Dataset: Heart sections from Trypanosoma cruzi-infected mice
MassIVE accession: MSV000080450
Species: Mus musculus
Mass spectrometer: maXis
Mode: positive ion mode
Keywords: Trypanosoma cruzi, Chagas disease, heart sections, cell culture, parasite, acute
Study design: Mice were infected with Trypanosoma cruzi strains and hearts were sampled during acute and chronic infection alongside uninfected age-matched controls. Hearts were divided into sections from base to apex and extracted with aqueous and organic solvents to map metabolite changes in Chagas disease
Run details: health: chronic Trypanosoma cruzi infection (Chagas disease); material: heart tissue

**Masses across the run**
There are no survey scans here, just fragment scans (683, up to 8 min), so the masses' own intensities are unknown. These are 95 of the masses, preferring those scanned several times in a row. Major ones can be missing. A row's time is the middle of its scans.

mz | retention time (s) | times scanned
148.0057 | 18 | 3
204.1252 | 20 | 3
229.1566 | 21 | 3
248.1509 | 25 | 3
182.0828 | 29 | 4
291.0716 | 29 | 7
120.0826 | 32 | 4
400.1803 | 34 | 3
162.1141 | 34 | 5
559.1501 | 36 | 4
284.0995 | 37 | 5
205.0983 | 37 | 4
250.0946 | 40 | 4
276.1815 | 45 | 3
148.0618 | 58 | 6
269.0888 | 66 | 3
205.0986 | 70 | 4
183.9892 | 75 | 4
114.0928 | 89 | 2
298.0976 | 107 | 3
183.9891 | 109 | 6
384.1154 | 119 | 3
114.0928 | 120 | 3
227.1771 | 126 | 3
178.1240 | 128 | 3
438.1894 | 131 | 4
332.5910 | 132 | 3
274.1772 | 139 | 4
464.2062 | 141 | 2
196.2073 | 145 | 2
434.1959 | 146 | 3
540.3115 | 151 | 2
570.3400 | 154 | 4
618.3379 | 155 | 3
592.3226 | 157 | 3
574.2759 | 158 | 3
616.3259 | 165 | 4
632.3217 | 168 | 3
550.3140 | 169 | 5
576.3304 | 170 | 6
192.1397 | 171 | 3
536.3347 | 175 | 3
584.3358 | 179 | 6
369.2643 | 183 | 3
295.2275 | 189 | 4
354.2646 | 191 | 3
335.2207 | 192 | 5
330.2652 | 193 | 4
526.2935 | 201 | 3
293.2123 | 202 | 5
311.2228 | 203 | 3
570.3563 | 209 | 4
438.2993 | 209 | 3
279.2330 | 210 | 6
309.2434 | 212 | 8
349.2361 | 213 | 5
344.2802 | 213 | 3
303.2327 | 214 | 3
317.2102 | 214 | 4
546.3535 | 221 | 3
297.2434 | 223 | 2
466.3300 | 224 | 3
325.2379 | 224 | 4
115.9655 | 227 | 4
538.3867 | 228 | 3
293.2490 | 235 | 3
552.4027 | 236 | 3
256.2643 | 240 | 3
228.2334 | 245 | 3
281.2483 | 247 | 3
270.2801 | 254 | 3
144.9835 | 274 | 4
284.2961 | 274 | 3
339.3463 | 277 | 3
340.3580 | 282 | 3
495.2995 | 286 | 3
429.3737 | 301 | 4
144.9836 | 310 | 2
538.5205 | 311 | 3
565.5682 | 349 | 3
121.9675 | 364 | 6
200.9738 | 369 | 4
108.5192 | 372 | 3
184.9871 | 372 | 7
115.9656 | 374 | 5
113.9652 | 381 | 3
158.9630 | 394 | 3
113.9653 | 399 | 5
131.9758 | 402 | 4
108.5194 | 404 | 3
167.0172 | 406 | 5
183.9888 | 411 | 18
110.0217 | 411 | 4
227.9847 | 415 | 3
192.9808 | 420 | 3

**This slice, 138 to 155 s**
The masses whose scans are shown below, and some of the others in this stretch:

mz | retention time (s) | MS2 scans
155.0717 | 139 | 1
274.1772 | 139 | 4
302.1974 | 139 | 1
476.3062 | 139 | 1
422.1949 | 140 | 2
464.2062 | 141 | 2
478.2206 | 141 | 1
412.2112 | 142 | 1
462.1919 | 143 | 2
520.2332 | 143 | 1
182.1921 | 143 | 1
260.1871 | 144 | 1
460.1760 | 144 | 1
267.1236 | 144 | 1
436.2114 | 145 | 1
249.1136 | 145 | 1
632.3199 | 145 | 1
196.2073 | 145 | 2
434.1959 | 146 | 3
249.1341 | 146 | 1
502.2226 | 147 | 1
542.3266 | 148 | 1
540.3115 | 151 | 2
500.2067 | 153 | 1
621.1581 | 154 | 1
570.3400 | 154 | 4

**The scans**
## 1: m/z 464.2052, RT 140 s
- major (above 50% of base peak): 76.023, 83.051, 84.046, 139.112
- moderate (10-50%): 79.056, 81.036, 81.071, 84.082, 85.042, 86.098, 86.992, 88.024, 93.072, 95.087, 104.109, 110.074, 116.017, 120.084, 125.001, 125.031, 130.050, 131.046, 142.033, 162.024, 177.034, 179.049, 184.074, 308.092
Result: Likely formula C19H33N3O8S ([M+H]+, ion C19H34N3O8S+). Likely class: Carboxylic acids and derivatives.
Peak formulas, by exact mass:
79.056: C6H7+
81.071: C6H9+
84.046: C4H6NO+
84.082: C5H10N+
86.098: C5H12N+
95.087: C7H11+
104.109: C5H14NO+
116.017: C4H6NOS+
120.084: C5H14NS+
130.050: C5H8NO3+
131.046: C4H7N2O3+
139.112: C9H15O+
142.033: C6H8NOS+
308.092: C10H18N3O6S+

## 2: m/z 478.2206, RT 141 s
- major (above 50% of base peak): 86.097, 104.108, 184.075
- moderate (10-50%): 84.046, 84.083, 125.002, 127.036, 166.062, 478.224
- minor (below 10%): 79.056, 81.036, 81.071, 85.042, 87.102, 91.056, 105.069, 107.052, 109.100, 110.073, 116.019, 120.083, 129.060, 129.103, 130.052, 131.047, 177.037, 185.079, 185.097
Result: Low-mass fragments fit 104.108 C5H14NO+, 86.097 C5H12N+, 84.046 C4H6NO+, 81.071 C6H9+, 79.056 C6H7+. Commonly read as 104.108 (choline), though other structures fit.

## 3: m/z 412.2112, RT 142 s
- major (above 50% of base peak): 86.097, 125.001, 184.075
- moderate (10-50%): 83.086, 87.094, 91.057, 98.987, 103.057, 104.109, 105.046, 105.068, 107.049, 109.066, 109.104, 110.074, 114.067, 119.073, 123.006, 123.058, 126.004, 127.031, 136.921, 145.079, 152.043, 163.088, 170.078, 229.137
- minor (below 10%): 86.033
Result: A weak lead: LPC 9:1;O, C17H34NO8P, [M+H]+. A better scan would help confirm this.
Peak formulas, by exact mass:
83.086: C6H11+
86.097: C5H12N+
107.049: C7H7O+
109.066: C7H9O+
125.001: C2H6O4P+

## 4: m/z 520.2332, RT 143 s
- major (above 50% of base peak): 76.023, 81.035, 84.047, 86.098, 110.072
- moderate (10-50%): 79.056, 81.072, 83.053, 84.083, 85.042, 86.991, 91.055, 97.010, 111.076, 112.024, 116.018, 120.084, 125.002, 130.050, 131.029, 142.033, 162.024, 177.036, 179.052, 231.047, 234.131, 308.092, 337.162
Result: Best ion formula, uncertain: C22H38N3O9S+. This ion alone may not settle the call.
Peak formulas, by exact mass:
81.035: C5H5O+
86.098: C5H12N+
86.991: C3H3OS+
91.055: C7H7+
97.010: C5H5S+
110.072: C5H8N3+
112.024: CH6NO5+
120.084: C5H14NS+
130.050: C5H8NO3+
162.024: C5H8NO3S+
179.052: C10H11OS+
234.131: C14H20NS+
308.092: C10H18N3O6S+

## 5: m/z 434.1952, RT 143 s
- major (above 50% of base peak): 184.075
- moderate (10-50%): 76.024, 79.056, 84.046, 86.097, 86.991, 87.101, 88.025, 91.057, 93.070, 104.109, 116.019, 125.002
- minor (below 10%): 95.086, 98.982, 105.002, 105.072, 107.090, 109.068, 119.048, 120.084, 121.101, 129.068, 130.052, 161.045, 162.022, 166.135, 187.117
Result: Elutes with scan 3, and the two masses fit one molecule, C17H34NO8P, as [M+H]+ there and [M+Na]+ here. From this scan alone: Low-mass fragments fit 95.086 C7H11+, 93.070 C7H9+, 86.097 C5H12N+, 79.056 C6H7+.

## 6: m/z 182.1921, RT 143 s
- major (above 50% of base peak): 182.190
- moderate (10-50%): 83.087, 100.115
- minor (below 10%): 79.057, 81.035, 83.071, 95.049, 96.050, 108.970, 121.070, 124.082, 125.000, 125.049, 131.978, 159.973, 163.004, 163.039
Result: Ion formula C12H24N+; adduct and structure open. A better scan would help confirm this.
Peak formulas, by exact mass:
83.087: C6H11+ (C6H13N lost)
182.190: C12H24N+ precursor

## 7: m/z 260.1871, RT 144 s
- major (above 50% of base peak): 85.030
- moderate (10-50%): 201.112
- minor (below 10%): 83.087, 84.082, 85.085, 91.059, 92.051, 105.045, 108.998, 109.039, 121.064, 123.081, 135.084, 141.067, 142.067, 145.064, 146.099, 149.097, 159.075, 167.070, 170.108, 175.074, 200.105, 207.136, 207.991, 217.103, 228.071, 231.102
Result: Best ion formula, uncertain: C13H26NO4+. Much of the strong signal is not assigned to this ion.

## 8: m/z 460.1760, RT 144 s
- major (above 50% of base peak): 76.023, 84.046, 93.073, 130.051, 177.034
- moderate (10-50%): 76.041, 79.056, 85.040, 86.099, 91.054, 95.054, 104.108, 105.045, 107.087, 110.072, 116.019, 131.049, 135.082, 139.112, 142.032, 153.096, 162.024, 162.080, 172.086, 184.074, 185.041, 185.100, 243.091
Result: Low-mass fragments fit 107.087 C8H11+, 104.108 C5H14NO+, 85.040 C3H5N2O+, 84.046 C4H6NO+, 76.041 C2H6NO2+. Commonly read as 104.108 (choline), 84.046 (glutamate or glutamine fragment), though other structures fit.

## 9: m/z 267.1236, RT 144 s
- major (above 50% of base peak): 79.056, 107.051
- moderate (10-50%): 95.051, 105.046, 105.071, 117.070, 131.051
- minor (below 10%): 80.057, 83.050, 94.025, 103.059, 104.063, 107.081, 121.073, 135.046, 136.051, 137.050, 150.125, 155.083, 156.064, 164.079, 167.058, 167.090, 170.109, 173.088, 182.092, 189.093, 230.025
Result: Likely formula C14H18O5 ([M+H]+, ion C14H19O5+).
Peak formulas, by exact mass:
79.056: C6H7+
83.050: C5H7O+
105.071: C8H9+
117.070: C9H9+
135.046: C8H7O2+
167.090: C6H15O5+

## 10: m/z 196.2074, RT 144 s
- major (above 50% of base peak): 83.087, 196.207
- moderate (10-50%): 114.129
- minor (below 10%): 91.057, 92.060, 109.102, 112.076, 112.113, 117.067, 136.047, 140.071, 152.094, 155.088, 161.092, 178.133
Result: [M+H]+ of C13H25N; best candidate, uncertain: N,N-Dicyclohexylmethylamine, CN(C1CCCCC1)C1CCCCC1. Likely class: Organonitrogen compounds. A better scan would help confirm this.
Peak formulas, by exact mass:
83.087: C6H11+
109.102: C8H13+ (C5H13N lost)
112.113: C7H14N+ (C6H12 lost)
114.129: C7H16N+ (C6H10 lost)
196.207: C13H26N+ precursor
Ranked candidates for C13H25N [M+H]+:
N,N-Dicyclohexylmethylamine, CN(C1CCCCC1)C1CCCCC1, p=0.56
N-hept-6-enylcyclohexanamine, C=CCCCCCNC1CCCCC1, p=0.07
something else, p=0.37

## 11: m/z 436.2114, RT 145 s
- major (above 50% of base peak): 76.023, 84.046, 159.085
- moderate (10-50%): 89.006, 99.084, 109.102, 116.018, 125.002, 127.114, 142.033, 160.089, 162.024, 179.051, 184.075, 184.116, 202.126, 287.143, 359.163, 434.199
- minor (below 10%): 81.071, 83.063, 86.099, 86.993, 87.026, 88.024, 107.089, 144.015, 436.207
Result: Likely formula C18H33N3O7S ([M+H]+, ion C18H34N3O7S+). Likely class: Carboxylic acids and derivatives.
Peak formulas, by exact mass:
76.023: C2H6NS+
81.071: C6H9+
84.046: C4H6NO+
87.026: C4H7S+
89.006: C3H5OS+
109.102: C8H13+
116.018: C4H6NOS+
159.085: C8H15OS+
162.024: C5H8NO3S+
184.116: C10H18NS+
202.126: C10H20NOS+
287.143: C13H23N2O3S+
359.163: C16H27N2O5S+ (C2H7NO2 lost)
436.207: C18H34N3O7S+ precursor
Ranked candidates for C18H33N3O7S [M+H]+:
NC(CCC(=O)NC(CSCCCCCCCCO)C(=O)NCC(=O)O)C(=O)O (in silico), p=0.07
CCCCCC(O)CCSCC(NC(=O)CCC(N)C(=O)O)C(=O)NCC(=O)O (in silico), p=0.03
something else, p=0.90

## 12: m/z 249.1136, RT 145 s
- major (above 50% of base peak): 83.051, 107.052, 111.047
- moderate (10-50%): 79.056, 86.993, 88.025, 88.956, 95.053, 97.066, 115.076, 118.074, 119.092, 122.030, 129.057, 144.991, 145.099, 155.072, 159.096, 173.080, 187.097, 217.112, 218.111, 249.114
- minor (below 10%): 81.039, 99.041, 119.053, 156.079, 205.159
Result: Best ion formula, uncertain: C14H17O4+. A better scan would help confirm this. Much of the strong signal is not assigned to this ion.

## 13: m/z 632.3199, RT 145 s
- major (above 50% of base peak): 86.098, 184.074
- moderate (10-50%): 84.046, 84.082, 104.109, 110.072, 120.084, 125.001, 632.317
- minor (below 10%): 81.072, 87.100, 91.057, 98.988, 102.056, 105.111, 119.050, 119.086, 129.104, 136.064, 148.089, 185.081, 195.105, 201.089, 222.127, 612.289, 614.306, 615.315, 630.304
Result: Low-mass fragments fit 104.109 C5H14NO+, 86.098 C5H12N+, 84.082 C5H10N+, 84.046 C4H6NO+. Commonly read as 104.109 (choline), 84.046 (glutamate or glutamine fragment), though other structures fit.

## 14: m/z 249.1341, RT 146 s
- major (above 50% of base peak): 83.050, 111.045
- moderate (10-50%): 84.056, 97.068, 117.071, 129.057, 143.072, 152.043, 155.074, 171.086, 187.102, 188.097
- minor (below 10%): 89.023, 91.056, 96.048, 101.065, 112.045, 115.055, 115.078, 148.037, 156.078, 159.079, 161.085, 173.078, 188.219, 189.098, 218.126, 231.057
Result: Best ion formula, uncertain: C11H21O6+. A better scan would help confirm this.
Peak formulas, by exact mass:
83.050: C5H7O+
89.023: C3H5O3+
111.045: C6H7O2+
115.055: C9H7+
117.071: C9H9+
143.072: C7H11O3+
159.079: C11H11O+
Ranked candidates for C11H20O6 [M+H]+:
6-O-[2-(2-hydroxyethoxy)ethyl] 1-O-methyl hexanedioate, COC(=O)CCCCC(=O)OCCOCCO (in silico), p=0.07
CCOC1(C)OC2C(C)OC(OC)C(O)C2O1, p=0.04
something else, p=0.89

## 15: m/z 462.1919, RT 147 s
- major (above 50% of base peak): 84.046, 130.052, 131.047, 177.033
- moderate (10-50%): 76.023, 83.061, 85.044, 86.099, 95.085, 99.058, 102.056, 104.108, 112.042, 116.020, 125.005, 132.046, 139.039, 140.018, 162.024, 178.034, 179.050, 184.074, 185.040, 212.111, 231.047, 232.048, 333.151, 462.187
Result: Losses from the precursor: C5H7NO3 to 333.151. Low-mass fragments fit 104.108 C5H14NO+, 102.056 C4H8NO2+, 84.046 C4H6NO+, 83.061 C4H7N2+. Commonly read as 104.108 (choline), 84.046 (glutamate or glutamine fragment), though other structures fit.

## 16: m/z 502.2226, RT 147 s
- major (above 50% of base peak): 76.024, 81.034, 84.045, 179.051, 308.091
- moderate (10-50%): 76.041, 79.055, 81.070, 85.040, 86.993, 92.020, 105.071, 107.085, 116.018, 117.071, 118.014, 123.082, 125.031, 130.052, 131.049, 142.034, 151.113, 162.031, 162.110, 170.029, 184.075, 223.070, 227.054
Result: Best ion formula, uncertain: C22H36N3O8S+. Likely class: Carboxylic acids and derivatives.
Peak formulas, by exact mass:
76.041: C2H6NO2+
79.055: C6H7+
81.034: C5H5O+
81.070: C6H9+
84.045: C4H6NO+
85.040: C3H5N2O+
105.071: C8H9+
107.085: C8H11+
116.018: C4H6NOS+
117.071: C9H9+
118.014: C3H4NO4+
130.052: C5H8NO3+
131.049: C9H7O+
151.113: C10H15O+
162.031: C7H4N3O2+
179.051: C13H7O+
223.070: C10H11N2O4+

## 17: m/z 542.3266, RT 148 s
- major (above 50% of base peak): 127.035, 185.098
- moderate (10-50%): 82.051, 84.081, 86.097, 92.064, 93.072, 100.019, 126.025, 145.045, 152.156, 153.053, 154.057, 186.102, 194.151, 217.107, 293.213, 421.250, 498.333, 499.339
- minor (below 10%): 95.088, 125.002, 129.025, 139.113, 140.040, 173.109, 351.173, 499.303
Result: Losses from the precursor: CO2 to 498.333. Low-mass fragments fit 139.113 C9H15O+, 86.097 C5H12N+, 84.081 C5H10N+. Commonly read as 84.081 (lysine or pipecolate immonium), though other structures fit.

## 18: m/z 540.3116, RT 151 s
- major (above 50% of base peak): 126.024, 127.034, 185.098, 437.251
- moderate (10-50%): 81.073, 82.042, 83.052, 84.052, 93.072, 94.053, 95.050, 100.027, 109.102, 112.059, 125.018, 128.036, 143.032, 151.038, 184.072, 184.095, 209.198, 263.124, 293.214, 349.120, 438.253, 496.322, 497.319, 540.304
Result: Losses from the precursor: CO2 to 496.322. Low-mass fragments fit 109.102 C8H13+.

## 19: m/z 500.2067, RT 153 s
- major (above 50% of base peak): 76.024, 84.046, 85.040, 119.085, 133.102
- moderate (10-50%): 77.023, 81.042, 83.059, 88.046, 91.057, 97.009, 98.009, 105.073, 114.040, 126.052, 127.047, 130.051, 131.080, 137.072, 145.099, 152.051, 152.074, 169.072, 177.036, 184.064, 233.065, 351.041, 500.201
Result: Low-mass fragments fit 133.102 C10H13+, 85.040 C3H5N2O+, 84.046 C4H6NO+, 77.023 C2H5O3+. Commonly read as 84.046 (glutamate or glutamine fragment), though other structures fit.

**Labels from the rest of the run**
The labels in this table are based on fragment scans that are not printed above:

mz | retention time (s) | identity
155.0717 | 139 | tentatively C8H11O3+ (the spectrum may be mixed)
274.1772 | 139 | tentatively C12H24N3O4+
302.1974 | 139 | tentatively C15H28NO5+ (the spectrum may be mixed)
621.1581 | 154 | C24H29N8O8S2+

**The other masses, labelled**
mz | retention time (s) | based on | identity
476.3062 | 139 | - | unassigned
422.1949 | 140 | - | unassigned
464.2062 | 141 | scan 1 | probably C19H33N3O8S [M+H]+
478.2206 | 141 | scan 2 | unassigned
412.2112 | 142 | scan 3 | tentatively LPC 9:1;O, C17H34NO8P [M+H]+
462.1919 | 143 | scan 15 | unassigned
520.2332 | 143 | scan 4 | tentatively C22H38N3O9S+
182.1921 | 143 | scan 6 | probably C12H24N+
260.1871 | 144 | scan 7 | tentatively C13H26NO4+ (the spectrum may be mixed)
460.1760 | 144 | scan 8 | unassigned
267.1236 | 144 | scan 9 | probably C14H18O5 [M+H]+
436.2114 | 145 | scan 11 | probably C18H33N3O7S [M+H]+
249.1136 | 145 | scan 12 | tentatively C14H17O4+ (the spectrum may be mixed)
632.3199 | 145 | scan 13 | unassigned
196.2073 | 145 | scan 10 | tentatively N,N-Dicyclohexylmethylamine, C13H25N [M+H]+, usually a lab contaminant
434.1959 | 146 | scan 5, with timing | probably [M+Na]+ of the molecule that gives 412.2112 (tentatively LPC 9:1;O)
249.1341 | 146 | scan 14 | tentatively C11H21O6+
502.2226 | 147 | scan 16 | tentatively C22H36N3O8S+
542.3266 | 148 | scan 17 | unassigned
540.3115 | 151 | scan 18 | unassigned
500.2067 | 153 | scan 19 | unassigned
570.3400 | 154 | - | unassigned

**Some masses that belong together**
- At 142 s, 2 masses probably come from one molecule, tentatively LPC 9:1;O (C17H34NO8P): 412.2112 [M+H]+ and 434.1959 [M+Na]+.